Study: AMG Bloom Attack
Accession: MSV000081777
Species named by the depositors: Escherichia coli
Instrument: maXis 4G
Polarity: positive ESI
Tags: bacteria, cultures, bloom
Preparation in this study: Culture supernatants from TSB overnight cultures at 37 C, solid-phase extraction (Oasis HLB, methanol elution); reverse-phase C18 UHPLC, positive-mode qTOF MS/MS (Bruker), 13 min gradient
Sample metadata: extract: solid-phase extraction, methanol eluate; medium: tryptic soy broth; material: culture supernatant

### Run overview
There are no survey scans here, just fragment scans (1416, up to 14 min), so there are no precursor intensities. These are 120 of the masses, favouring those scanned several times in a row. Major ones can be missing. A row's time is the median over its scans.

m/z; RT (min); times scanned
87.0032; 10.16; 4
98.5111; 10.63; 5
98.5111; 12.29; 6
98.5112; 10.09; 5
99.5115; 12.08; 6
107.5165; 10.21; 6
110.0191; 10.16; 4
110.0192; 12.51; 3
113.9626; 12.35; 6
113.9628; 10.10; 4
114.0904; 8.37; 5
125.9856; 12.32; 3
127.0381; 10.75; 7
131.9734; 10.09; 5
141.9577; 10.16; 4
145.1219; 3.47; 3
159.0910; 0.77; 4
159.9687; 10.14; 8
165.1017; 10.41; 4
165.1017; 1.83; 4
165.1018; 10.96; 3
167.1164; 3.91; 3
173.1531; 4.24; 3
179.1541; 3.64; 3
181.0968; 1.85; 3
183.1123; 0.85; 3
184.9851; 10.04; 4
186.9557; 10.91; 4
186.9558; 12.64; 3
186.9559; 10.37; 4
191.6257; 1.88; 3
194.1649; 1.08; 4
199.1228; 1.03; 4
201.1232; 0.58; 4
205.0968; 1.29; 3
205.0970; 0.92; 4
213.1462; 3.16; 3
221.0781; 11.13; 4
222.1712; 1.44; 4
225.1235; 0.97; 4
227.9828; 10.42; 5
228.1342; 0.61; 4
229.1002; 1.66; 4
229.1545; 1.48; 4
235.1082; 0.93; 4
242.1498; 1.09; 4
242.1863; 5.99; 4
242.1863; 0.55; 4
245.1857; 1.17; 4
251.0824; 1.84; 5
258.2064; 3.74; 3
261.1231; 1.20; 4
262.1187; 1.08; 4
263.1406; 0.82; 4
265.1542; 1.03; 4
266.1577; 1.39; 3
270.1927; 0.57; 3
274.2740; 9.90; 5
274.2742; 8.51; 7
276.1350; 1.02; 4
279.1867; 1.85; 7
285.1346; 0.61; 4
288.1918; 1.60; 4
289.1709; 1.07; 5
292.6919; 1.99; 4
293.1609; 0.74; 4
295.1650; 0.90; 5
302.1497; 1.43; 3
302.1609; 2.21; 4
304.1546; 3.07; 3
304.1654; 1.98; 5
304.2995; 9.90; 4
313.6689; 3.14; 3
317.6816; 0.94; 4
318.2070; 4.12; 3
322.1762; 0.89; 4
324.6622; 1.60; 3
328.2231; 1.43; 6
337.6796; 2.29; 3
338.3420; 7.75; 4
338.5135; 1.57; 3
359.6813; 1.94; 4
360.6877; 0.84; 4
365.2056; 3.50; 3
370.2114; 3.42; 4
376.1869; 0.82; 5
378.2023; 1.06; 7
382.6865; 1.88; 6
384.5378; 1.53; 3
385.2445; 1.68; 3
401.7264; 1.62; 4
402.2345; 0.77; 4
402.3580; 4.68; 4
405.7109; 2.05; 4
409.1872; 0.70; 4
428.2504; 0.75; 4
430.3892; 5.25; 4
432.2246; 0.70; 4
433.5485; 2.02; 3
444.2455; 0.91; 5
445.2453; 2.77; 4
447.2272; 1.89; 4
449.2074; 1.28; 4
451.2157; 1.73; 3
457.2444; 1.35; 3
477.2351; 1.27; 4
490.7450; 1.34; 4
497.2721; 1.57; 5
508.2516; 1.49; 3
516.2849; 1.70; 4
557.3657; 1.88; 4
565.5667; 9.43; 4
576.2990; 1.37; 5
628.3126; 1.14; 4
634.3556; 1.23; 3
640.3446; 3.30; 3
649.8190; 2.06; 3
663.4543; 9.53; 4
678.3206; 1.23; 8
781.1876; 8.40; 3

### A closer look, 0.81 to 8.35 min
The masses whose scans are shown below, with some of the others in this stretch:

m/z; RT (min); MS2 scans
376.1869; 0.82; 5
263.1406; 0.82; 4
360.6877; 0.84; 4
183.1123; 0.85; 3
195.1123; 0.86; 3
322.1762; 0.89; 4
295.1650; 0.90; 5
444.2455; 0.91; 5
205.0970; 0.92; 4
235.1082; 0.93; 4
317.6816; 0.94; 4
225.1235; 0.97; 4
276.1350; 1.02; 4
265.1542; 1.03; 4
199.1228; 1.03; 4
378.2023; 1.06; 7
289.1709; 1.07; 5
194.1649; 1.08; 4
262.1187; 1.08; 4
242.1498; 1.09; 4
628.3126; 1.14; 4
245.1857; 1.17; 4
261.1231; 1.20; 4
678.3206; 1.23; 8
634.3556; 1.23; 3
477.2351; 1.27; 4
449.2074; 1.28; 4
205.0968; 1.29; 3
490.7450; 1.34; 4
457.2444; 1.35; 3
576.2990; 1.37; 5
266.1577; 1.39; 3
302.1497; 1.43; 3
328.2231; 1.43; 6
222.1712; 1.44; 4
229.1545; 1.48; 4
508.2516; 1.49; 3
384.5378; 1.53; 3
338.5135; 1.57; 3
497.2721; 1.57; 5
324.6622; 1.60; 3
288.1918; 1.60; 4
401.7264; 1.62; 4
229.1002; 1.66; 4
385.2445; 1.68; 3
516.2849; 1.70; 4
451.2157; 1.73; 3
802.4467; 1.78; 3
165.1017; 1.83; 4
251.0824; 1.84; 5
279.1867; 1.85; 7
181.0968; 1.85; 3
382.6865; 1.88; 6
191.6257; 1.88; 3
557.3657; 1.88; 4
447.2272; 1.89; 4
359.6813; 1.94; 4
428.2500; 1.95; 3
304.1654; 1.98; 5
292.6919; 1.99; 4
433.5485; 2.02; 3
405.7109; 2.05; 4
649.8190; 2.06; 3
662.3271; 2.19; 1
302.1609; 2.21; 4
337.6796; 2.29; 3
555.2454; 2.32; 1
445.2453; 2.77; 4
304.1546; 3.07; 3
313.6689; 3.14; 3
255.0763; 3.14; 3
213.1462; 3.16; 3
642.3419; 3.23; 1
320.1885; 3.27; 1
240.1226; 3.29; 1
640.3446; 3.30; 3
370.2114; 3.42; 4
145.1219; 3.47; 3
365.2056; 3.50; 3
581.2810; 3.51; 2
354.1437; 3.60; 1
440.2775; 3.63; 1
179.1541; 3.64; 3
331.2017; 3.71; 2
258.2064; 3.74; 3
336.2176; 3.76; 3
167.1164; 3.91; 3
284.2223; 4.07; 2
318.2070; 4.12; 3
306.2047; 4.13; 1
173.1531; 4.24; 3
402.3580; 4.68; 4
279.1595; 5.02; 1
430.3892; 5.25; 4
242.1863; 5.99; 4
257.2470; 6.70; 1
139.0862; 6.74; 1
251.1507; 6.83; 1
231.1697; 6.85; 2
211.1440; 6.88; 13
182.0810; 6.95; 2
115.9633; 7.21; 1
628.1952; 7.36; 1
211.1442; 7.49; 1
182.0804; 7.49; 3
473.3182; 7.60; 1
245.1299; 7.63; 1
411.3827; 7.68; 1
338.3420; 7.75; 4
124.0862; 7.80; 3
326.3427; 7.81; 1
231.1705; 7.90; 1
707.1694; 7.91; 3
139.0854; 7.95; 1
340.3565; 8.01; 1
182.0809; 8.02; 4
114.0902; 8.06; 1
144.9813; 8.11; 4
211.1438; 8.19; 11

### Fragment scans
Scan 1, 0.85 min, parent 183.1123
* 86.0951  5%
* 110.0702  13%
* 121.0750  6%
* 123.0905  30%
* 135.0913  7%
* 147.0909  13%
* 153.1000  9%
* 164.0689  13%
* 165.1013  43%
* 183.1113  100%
Ion formula C9H15N2O2+; adduct and structure open. Estimated probability 0.99.
Fragment ions: 183.1113: C9H15N2O2+ precursor; 165.1013: C9H13N2O+ loss of H2O; 153.1000: C8H13N2O+ loss of CH2O; 147.0909: C9H11N2+ loss of 2 H2O; 135.0913: C8H11N2+ loss of CH4O2; 123.0905: C7H11N2+ loss of C2H4O2; 121.0750: C7H9N2+ loss of C2H6O2; 86.0951: C5H12N+ loss of C4H3NO2

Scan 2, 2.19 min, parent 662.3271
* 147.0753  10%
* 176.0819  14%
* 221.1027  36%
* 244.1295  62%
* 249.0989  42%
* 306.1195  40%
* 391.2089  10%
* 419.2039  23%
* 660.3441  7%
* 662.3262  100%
Ion C29H44N9O9+, likely [M+H]+ of C29H43N9O9; structure open. Estimated probability 0.94.
Candidates for C29H43N9O9 [M+H]+, with the chance of each: 0.08 CCC(C)C(NC(=O)CNC(=O)C(Cc1cnc[nH]1)NC(=O)C1CCC(=O)N1)C(=O)N1CCCC1C(=O)NC(CCC(N)=O)C(=O)O (in silico); 0.03 CC(C)CC(NC(=O)CNC(=O)C(Cc1cnc[nH]1)NC(=O)C1CCC(=O)N1)C(=O)N1CCCC1C(=O)NC(CCC(N)=O)C(=O)O (in silico); 0.89 not listed
Fragment ions: 662.3262: C29H44N9O9+ precursor; 147.0753: C5H11N2O3+

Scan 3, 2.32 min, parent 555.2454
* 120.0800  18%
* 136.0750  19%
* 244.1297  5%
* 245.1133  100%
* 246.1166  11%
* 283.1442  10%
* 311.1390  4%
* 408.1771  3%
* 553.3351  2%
Ion C28H35N4O8+, likely [M+H]+ of C28H34N4O8; structure open. Estimated probability 0.99. Class: Polypeptides.
Candidates for C28H34N4O8 [M+H]+, with the chance of each: 0.20 NC(Cc1ccccc1)C(=O)NC(Cc1ccc(O)cc1)C(=O)N1CCCC1C(=O)NC(CCC(=O)O)C(=O)O (in silico); 0.03 NC(Cc1ccc(O)cc1)C(=O)NC(Cc1ccccc1)C(=O)N1CCCC1C(=O)NC(CCC(=O)O)C(=O)O (in silico); 0.77 not listed
Fragment ions: 136.0750: C8H10NO+; 120.0800: C8H10N+

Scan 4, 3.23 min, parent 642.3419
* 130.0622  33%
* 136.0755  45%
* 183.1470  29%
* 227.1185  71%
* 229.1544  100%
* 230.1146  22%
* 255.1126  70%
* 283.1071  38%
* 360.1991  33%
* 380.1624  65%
Tentative composition C32H46N7O7+. The selected precursor is its M+2 isotope peak. Estimated probability 0.65.

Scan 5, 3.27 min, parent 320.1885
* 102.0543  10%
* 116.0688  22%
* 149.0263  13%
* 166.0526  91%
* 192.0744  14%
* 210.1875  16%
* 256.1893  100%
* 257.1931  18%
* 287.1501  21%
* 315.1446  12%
Ion C15H30NO4S+, likely [M+H]+ of C15H29NO4S; structure open. Estimated probability 0.98. Class: Carboxylic acids and derivatives.
Candidates for C15H29NO4S [M+H]+, with the chance of each: 0.16 2-(decanoylamino)-4-methylsulfinylbutanoic acid, CCCCCCCCCC(=O)NC(CCS(C)=O)C(=O)O (in silico); 0.84 not listed
Fragment ions: 256.1893: C14H26NO3+ loss of CH4OS; 166.0526: C5H12NO3S+; 149.0263: C5H9O3S+; 116.0688: C5H10NO2+; 102.0543: C4H8NO2+

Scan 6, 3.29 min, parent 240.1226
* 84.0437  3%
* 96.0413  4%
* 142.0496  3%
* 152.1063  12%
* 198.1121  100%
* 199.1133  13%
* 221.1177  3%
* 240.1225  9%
Ion C12H18NO4+, likely [M+H]+ of C12H17NO4; structure open. Estimated probability 0.95.
Fragment ions: 240.1225: C12H18NO4+ precursor; 198.1121: C10H16NO3+ loss of C2H2O; 152.1063: C9H14NO+ loss of C3H4O3

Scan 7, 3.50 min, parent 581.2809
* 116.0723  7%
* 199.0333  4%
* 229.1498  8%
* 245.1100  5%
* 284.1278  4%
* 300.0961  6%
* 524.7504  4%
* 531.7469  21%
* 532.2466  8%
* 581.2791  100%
No confident formula. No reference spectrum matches.

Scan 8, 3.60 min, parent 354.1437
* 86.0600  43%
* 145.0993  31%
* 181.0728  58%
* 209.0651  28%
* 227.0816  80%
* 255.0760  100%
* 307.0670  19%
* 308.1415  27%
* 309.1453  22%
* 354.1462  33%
Ranked ion formulas (unconfirmed): C19H20N3O4+ 0.73. The first would be C19H19N3O4 as [M+H]+. Assuming C19H20N3O4+: fragment formulas: 255.0760 C14H11N2O3+, 227.0816 C13H11N2O2+, 145.0993 C11H13+, 86.0600 C4H8NO+. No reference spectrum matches.

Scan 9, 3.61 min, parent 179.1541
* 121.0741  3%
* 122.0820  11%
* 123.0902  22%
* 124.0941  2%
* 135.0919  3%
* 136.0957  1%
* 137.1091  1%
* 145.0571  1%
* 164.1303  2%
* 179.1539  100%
Ion C11H19N2+, likely [M+H]+ of C11H18N2; structure open. Estimated probability 0.98.
Candidates for C11H18N2 [M+H]+, with the chance of each: 0.48 Cc1cnc(C)c(CCC(C)C)n1; 0.12 3,5-dimethyl-2-(3-methylbutyl)pyrazine, Cc1cnc(CCC(C)C)c(C)n1; 0.04 5-Isopentyl-2,3-dimethylpyrazine, Cc1ncc(CCC(C)C)nc1C; 0.36 not listed
Fragment ions: 179.1539: C11H19N2+ precursor; 135.0919: C8H11N2+ loss of C3H8; 123.0902: C7H11N2+ loss of C4H8; 121.0741: C7H9N2+ loss of C4H10

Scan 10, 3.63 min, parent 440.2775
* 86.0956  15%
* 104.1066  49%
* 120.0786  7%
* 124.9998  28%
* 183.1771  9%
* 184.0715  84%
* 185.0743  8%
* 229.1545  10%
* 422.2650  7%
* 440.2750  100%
Level 3: LPC 12:0 | C20H42NO7P | [M+H]+.
Fragment ions: 440.2750: C20H43NO7P+ precursor; 422.2650: C20H41NO6P+ loss of H2O; 184.0715: C5H15NO4P+; 124.9998: C2H6O4P+; 120.0786: C8H10N+; 104.1066: C5H14NO+; 86.0956: C5H12N+

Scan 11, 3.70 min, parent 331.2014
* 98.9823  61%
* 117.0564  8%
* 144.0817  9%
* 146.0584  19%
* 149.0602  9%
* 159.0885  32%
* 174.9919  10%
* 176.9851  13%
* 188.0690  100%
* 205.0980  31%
Ion C19H27N2O3+, likely [M+H]+ of C19H26N2O3; structure open. Estimated probability 0.94.
Fragment ions: 205.0980: C16H13+; 188.0690: C11H10NO2+; 149.0602: C9H9O2+; 146.0584: C9H8NO+

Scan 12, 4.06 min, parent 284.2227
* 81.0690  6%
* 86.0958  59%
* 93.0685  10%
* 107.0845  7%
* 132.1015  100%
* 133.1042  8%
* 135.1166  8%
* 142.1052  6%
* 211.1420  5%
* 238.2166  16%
Ion formula C16H30NO3+; adduct and structure open. Estimated probability 1.00.
Fragment ions: 238.2166: C15H28NO+ loss of CH2O2; 135.1166: C10H15+; 132.1015: C6H14NO2+; 107.0845: C8H11+; 93.0685: C7H9+; 86.0958: C5H12N+; 81.0690: C6H9+

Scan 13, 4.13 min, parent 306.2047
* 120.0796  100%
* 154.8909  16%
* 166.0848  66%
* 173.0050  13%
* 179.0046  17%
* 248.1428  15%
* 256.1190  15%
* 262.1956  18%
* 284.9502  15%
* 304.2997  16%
Ion formula C16H29NNaO3+; adduct and structure open. This ion alone may not settle the call. Estimated probability 0.98.
Fragment ions: 166.0848: C9H12NO2+; 120.0796: C8H10N+

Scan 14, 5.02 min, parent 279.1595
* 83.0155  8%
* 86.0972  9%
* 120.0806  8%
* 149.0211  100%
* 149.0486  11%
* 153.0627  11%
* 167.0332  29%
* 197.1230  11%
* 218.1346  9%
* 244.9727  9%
Ion C16H23O4+, likely [M+H]+ of C16H22O4; structure open. Estimated probability 0.93.
Fragment ions: 167.0332: C8H7O4+; 149.0211: C8H5O3+

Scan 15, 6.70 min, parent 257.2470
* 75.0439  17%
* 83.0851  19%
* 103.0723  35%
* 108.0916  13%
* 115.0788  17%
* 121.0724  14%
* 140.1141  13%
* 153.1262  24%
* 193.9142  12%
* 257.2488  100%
Low-mass fragments fit 83.0851 C6H11+, 75.0439 C3H7O2+. No confident formula. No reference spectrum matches.

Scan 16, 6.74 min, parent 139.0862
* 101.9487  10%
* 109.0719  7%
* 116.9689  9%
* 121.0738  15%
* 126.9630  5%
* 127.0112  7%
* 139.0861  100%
Tentative composition C7H11N2O+.

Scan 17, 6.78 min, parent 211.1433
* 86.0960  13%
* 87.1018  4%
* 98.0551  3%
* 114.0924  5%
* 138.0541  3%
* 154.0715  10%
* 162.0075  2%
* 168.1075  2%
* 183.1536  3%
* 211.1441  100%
[M+H]+ of C11H18N2O2; a weak lead is Cyclo(proline-leucine), CC(C)CC1NC(=O)C2CCCN2C1=O or something close to it. Estimated probability 0.57. Class: Carboxylic acids and derivatives.
Fragment ions: 211.1441: C11H19N2O2+ precursor; 138.0541: C7H8NO2+ loss of C4H11N; 86.0960: C5H12N+

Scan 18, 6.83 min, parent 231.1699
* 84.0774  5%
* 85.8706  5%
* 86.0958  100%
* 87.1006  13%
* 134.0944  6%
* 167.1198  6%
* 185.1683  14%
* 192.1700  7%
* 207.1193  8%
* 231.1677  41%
Ion C11H23N2O3+, likely [M+H]+ of C11H22N2O3; structure open. This scan alone may not settle the call. Estimated probability 0.93.
Fragment ions: 231.1677: C11H23N2O3+ precursor; 134.0944: C9H12N+; 86.0958: C5H12N+

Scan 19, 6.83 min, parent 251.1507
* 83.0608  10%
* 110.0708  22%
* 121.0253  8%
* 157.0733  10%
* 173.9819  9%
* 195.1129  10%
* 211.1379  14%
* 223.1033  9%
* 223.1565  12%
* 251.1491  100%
Ion C12H19N4O2+, likely [M+H]+ of C12H18N4O2; structure open. This scan alone may not settle the call. Estimated probability 0.75.
Candidates for C12H18N4O2 [M+H]+, with the chance of each: 0.08 Cyclo(histidyl-leucyl), CC(C)CC1NC(=O)C(Cc2cnc[nH]2)NC1=O; 0.03 3-tert-butyl-6-(1H-imidazol-5-ylmethyl)piperazine-2,5-dione, CC(C)(C)C1NC(=O)C(Cc2cnc[nH]2)NC1=O; 0.03 CCC(C)C1NC(=O)C(Cc2cnc[nH]2)NC1=O (in silico); 0.86 not listed
Fragment ions: 251.1491: C12H19N4O2+ precursor; 195.1129: C10H15N2O2+ loss of C2H4N2; 157.0733: C10H9N2+; 110.0708: C5H8N3+; 83.0608: C4H7N2+

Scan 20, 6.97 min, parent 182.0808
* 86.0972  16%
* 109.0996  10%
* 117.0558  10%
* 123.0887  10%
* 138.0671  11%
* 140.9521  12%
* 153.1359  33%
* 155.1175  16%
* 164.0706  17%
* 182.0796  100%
Tentative composition C9H12NO3+. This scan alone may not settle the call.

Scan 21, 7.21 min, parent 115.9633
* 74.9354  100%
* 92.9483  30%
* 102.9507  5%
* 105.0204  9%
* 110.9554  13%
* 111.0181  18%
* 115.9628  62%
Reads as inorganic or metal-containing ion. This scan alone may not settle the call. Estimated probability 0.76.

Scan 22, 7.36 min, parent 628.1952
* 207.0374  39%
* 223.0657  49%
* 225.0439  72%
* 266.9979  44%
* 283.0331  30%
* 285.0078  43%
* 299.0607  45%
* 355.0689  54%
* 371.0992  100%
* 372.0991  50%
Reads as siloxane background ion. This scan alone may not settle the call. Estimated probability 0.93.

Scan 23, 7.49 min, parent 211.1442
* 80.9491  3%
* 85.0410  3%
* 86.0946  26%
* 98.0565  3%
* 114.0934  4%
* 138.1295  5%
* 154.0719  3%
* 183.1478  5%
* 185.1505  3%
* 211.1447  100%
Ion C11H19N2O2+, likely [M+H]+ of C11H18N2O2; structure open. Estimated probability 0.85.
Candidates for C11H18N2O2 [M+H]+, with the chance of each: 0.29 Cyclo(proline-leucine), CC(C)CC1NC(=O)C2CCCN2C1=O; 0.04 CCCCC1NC(=O)C2CCCN2C1=O; 0.67 not listed
Fragment ions: 211.1447: C11H19N2O2+ precursor; 183.1478: C10H19N2O+ loss of CO; 86.0946: C5H12N+

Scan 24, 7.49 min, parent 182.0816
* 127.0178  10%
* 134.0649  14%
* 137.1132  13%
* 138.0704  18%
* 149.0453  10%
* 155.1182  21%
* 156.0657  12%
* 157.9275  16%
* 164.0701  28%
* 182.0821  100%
Losses from the precursor: H2O to 164.0701. No confident formula. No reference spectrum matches.

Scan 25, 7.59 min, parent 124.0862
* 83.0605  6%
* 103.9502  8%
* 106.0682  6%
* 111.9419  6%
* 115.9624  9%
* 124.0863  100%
Ion formula C6H10N3+; adduct and structure open. This scan alone may not settle the call.

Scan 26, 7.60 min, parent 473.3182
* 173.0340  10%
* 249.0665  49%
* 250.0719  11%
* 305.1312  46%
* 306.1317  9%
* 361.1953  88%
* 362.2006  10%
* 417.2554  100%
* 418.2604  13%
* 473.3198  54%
Ion C29H46O3P+, likely [M+H]+ of C29H45O3P; structure open. Estimated probability 0.90.
Candidates for C29H45O3P [M+H]+, with the chance of each: 0.25 CC(C)(C)c1ccc(OP(C)(=O)Oc2ccc(C(C)(C)C)cc2C(C)(C)C)c(C(C)(C)C)c1; 0.14 bis(2,4-ditert-butylphenyl) methyl phosphite, COP(Oc1ccc(C(C)(C)C)cc1C(C)(C)C)Oc1ccc(C(C)(C)C)cc1C(C)(C)C; 0.11 Cc1cc(C(C)(C)C)c(OP(O)Oc2ccc(C(C)(C)C)cc2C(C)(C)C)c(C(C)(C)C)c1; 0.50 not listed
Fragment ions: 473.3198: C29H46O3P+ precursor; 417.2554: C25H38O3P+ loss of C4H8; 305.1312: C17H22O3P+; 173.0340: C7H10O3P+

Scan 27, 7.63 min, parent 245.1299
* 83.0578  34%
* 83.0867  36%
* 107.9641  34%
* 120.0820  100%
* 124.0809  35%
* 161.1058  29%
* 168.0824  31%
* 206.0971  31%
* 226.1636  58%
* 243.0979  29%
Tentative composition C14H17N2O2+.

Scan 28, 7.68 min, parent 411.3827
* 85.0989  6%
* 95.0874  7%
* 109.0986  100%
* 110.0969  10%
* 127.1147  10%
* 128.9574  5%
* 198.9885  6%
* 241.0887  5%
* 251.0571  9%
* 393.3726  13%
Ion formula C26H51O3+; adduct and structure open. This scan alone may not settle the call. Some main peaks are unassigned, so the spectrum may be mixed.

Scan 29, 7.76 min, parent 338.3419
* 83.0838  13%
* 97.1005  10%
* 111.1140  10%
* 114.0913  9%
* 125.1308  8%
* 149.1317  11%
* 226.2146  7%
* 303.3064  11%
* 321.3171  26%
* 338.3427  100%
Tentatively the lipid FA 22:1 amide (C22H43NO, [M+H]+). Estimated probability 0.50.
Fragment ions: 338.3427: C22H44NO+ precursor; 226.2146: C14H28NO+; 149.1317: C11H17+; 125.1308: C9H17+; 114.0913: C6H12NO+; 97.1005: C7H13+; 83.0838: C6H11+

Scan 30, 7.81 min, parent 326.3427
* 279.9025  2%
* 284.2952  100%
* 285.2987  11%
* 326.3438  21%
Ion C21H44NO+, likely [M+H]+ of C21H43NO; structure open. Estimated probability 0.88.
Candidates for C21H43NO [M+H]+, with the chance of each: 0.22 N-propan-2-yloctadecanamide, CCCCCCCCCCCCCCCCCC(=O)NC(C)C; 0.78 not listed
Fragment ions: 284.2952: C18H38NO+ loss of C3H6

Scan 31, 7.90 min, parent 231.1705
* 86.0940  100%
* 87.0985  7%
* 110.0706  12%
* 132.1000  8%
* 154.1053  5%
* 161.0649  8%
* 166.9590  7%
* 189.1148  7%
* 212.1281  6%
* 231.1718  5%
Ion C11H23N2O3+, likely [M+H]+ of C11H22N2O3; structure open. Some main peaks are unassigned, so the spectrum may be mixed.

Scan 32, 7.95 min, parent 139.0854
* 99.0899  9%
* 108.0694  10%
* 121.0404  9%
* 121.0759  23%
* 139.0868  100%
Ion C7H11N2O+, likely [M+H]+ of C7H10N2O; structure open. This scan alone may not settle the call. Estimated probability 0.77.
Candidates for C7H10N2O [M+H]+, with the chance of each: 0.08 (5-cyclopropyl-1H-imidazol-2-yl)methanol, OCc1ncc(C2CC2)[nH]1; 0.04 (2-cyclopropyl-1H-imidazol-5-yl)methanol, OCc1cnc(C2CC2)[nH]1; 0.04 (4-amino-5-methyl-3-pyridinyl)methanol, Cc1cncc(CO)c1N; 0.84 not listed
Fragment ions: 139.0868: C7H11N2O+ precursor; 121.0759: C7H9N2+ loss of H2O

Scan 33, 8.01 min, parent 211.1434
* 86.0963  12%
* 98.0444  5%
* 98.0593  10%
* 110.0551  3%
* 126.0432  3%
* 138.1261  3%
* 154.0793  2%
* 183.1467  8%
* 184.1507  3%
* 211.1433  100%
Tentative composition C11H19N2O2+. Estimated probability 0.81.
Candidates for C11H18N2O2 [M+H]+, with the chance of each: 0.07 CCCCC1NC(=O)C2CCCN2C1=O; 0.07 Cyclo(proline-leucine), CC(C)CC1NC(=O)C2CCCN2C1=O; 0.86 not listed
Fragment ions: 211.1433: C11H19N2O2+ precursor; 183.1467: C10H19N2O+ loss of CO; 138.1261: C9H16N+ loss of C2H3NO2; 98.0593: C5H8NO+; 86.0963: C5H12N+

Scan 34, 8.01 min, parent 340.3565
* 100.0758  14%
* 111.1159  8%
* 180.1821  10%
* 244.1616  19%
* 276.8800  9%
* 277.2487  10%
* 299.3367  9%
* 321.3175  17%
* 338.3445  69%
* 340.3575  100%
Tentative composition C22H46NO+. This scan alone may not settle the call.

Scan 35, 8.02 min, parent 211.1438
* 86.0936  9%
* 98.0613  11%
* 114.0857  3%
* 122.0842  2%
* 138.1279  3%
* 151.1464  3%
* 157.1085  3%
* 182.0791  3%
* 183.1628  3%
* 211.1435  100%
Ion C11H19N2O2+, likely [M+H]+ of C11H18N2O2; structure open.

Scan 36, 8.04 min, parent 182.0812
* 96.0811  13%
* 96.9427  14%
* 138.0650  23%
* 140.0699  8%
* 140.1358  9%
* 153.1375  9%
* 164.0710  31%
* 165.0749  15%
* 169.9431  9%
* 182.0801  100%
Ion C9H12NO3+, likely [M+H]+ of C9H11NO3; structure open.

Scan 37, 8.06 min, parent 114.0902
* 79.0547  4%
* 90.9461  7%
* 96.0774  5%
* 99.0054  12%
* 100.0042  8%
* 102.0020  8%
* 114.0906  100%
Tentative composition C6H12NO+. This scan alone may not settle the call.

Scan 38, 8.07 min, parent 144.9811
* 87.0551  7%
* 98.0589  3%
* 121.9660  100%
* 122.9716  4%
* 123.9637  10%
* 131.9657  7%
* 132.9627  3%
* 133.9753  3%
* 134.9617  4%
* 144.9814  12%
Reads as inorganic or metal-containing ion. Estimated probability 0.80.

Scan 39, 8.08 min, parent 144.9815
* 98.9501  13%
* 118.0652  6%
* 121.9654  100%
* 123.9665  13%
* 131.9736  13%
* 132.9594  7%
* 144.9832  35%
Tentative composition C5H2N2NaS+. This scan alone may not settle the call. Some main peaks are unassigned, so the spectrum may be mixed.

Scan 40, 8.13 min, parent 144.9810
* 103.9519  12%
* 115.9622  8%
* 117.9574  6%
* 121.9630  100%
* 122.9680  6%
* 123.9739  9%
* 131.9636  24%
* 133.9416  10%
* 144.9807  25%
Reads as inorganic or metal-containing ion. Estimated probability 0.80.

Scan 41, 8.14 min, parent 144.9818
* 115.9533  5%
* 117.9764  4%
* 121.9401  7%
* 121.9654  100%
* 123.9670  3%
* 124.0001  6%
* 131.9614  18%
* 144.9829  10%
Reads as inorganic or metal-containing ion. Estimated probability 0.80.

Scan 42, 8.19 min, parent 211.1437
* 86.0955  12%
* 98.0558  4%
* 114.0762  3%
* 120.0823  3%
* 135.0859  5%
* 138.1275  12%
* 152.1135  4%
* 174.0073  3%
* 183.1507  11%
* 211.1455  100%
Low-mass fragments fit 138.1275 C9H16N+, 86.0955 C5H12N+. Often a marker: 86.0955 (leucine or isoleucine immonium); isomers are possible. No confident formula. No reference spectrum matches.

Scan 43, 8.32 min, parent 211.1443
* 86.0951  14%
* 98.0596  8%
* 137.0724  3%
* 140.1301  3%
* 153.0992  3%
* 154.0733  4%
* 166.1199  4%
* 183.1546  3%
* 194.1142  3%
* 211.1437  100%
Ion C11H19N2O2+, likely [M+H]+ of C11H18N2O2; structure open. Estimated probability 0.87.
Candidates for C11H18N2O2 [M+H]+, with the chance of each: 0.16 Cyclo(proline-leucine), CC(C)CC1NC(=O)C2CCCN2C1=O; 0.84 not listed
Fragment ions: 211.1437: C11H19N2O2+ precursor; 166.1199: C10H16NO+ loss of CH3NO; 98.0596: C5H8NO+; 86.0951: C5H12N+

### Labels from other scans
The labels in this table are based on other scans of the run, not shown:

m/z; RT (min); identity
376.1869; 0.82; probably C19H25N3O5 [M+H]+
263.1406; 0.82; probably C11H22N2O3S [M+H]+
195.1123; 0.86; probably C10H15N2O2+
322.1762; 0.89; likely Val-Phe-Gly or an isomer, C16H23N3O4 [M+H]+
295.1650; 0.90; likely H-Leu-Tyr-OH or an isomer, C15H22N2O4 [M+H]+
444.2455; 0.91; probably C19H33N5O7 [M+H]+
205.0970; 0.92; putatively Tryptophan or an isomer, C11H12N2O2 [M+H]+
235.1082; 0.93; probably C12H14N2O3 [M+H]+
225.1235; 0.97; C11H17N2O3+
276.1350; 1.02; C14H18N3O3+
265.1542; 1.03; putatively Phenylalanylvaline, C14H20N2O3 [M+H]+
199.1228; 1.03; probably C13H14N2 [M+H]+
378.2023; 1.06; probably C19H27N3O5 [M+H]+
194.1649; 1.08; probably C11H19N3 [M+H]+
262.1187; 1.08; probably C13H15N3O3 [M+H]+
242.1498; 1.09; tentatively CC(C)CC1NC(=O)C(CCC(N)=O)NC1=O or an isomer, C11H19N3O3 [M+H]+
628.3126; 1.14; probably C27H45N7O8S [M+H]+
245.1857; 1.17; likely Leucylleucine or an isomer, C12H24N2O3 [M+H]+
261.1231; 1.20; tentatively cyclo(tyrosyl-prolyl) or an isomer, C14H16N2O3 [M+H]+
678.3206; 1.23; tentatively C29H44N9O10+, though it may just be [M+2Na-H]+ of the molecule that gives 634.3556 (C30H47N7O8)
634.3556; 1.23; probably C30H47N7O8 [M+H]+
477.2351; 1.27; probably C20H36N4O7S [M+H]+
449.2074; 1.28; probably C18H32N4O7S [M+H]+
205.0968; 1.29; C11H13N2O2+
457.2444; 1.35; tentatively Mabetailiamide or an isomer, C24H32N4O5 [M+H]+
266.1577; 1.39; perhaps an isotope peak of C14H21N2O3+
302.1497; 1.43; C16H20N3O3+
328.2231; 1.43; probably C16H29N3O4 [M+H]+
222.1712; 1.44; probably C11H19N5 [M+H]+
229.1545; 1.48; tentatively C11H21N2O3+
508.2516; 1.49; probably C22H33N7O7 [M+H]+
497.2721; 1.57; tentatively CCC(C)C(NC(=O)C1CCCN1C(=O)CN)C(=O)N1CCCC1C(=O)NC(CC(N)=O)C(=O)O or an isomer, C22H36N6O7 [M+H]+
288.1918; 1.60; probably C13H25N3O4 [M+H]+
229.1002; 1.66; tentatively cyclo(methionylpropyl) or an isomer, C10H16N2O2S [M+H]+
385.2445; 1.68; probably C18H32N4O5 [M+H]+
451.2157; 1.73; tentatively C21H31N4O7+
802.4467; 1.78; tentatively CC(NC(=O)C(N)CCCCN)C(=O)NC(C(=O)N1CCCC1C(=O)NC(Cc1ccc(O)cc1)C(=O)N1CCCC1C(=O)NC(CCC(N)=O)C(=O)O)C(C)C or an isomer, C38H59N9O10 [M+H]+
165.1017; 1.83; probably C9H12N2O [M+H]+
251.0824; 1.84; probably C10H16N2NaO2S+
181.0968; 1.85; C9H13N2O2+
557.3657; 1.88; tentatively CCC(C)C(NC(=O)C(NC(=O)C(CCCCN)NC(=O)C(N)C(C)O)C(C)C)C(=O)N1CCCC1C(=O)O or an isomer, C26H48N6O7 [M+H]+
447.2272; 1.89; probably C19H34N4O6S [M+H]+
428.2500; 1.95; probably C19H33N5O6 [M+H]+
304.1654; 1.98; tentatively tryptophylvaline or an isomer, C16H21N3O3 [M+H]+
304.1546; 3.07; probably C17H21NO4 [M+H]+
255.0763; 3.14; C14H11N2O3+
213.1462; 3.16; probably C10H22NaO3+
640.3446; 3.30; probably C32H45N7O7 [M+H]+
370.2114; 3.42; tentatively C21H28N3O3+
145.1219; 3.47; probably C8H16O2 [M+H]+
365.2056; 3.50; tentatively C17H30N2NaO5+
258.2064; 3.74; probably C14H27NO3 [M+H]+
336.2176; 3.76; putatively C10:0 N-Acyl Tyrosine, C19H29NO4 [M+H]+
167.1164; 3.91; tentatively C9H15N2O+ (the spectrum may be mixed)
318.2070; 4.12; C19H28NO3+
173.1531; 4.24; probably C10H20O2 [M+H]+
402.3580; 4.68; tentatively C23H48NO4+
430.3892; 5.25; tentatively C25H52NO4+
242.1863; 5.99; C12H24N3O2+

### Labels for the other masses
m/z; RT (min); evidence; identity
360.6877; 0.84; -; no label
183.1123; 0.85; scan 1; C9H15N2O2+
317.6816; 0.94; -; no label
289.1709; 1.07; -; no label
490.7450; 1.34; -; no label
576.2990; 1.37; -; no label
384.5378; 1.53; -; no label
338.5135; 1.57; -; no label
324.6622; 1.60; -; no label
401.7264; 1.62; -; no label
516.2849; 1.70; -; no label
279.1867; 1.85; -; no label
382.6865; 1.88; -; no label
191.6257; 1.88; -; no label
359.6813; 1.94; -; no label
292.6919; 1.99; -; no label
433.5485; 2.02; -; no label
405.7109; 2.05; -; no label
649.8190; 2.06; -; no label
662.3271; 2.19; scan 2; probably C29H43N9O9 [M+H]+
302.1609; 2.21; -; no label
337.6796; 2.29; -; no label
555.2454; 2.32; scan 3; probably C28H34N4O8 [M+H]+
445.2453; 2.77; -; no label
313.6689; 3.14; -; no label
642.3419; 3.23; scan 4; perhaps an isotope peak of C32H46N7O7+
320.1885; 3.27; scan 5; probably C15H29NO4S [M+H]+
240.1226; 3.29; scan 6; probably C12H17NO4 [M+H]+
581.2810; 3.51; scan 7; no label
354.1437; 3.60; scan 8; no label
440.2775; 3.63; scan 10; LPC 12:0, C20H42NO7P [M+H]+
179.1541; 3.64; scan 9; probably C11H18N2 [M+H]+
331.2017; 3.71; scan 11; probably C19H26N2O3 [M+H]+
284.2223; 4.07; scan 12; C16H30NO3+
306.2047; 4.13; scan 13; probably C16H29NNaO3+
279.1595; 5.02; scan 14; probably C16H22O4 [M+H]+
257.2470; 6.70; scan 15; no label
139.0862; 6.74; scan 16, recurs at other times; tentatively C7H11N2O+ (perhaps background, or a peak's tail)
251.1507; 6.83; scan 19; probably C12H18N4O2 [M+H]+
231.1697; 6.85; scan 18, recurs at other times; probably C11H22N2O3 [M+H]+ (perhaps background, or a peak's tail)
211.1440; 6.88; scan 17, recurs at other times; tentatively Cyclo(proline-leucine) or an isomer, C11H18N2O2 [M+H]+ (perhaps background, or a peak's tail)
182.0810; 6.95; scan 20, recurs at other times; tentatively C9H12NO3+ (perhaps background, or a peak's tail)
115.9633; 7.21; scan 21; probably an inorganic or metal-containing ion
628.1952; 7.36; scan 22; probably a siloxane background ion
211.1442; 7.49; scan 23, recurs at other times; probably C11H18N2O2 [M+H]+ (perhaps background, or a peak's tail)
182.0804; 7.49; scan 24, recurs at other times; no label (perhaps background, or a peak's tail)
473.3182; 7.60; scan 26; probably C29H45O3P [M+H]+
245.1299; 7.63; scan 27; tentatively C14H17N2O2+
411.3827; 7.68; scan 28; probably C26H51O3+ (the spectrum may be mixed)
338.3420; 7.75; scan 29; tentatively FA 22:1 amide, C22H43NO [M+H]+, usually a lab contaminant
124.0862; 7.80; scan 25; probably C6H10N3+
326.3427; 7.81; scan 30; probably C21H43NO [M+H]+
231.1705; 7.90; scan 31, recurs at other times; probably C11H22N2O3 [M+H]+ (the spectrum may be mixed) (perhaps background, or a peak's tail)
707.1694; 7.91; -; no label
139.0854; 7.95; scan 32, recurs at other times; probably C7H10N2O [M+H]+ (perhaps background, or a peak's tail)
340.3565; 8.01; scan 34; tentatively C22H46NO+
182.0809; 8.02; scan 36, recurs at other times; probably C9H11NO3 [M+H]+ (perhaps background, or a peak's tail)
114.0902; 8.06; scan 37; tentatively C6H12NO+
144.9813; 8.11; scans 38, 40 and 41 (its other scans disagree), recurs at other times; probably an inorganic or metal-containing ion (perhaps background, or a peak's tail)
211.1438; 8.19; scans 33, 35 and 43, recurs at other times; probably C11H18N2O2 [M+H]+ (perhaps background, or a peak's tail)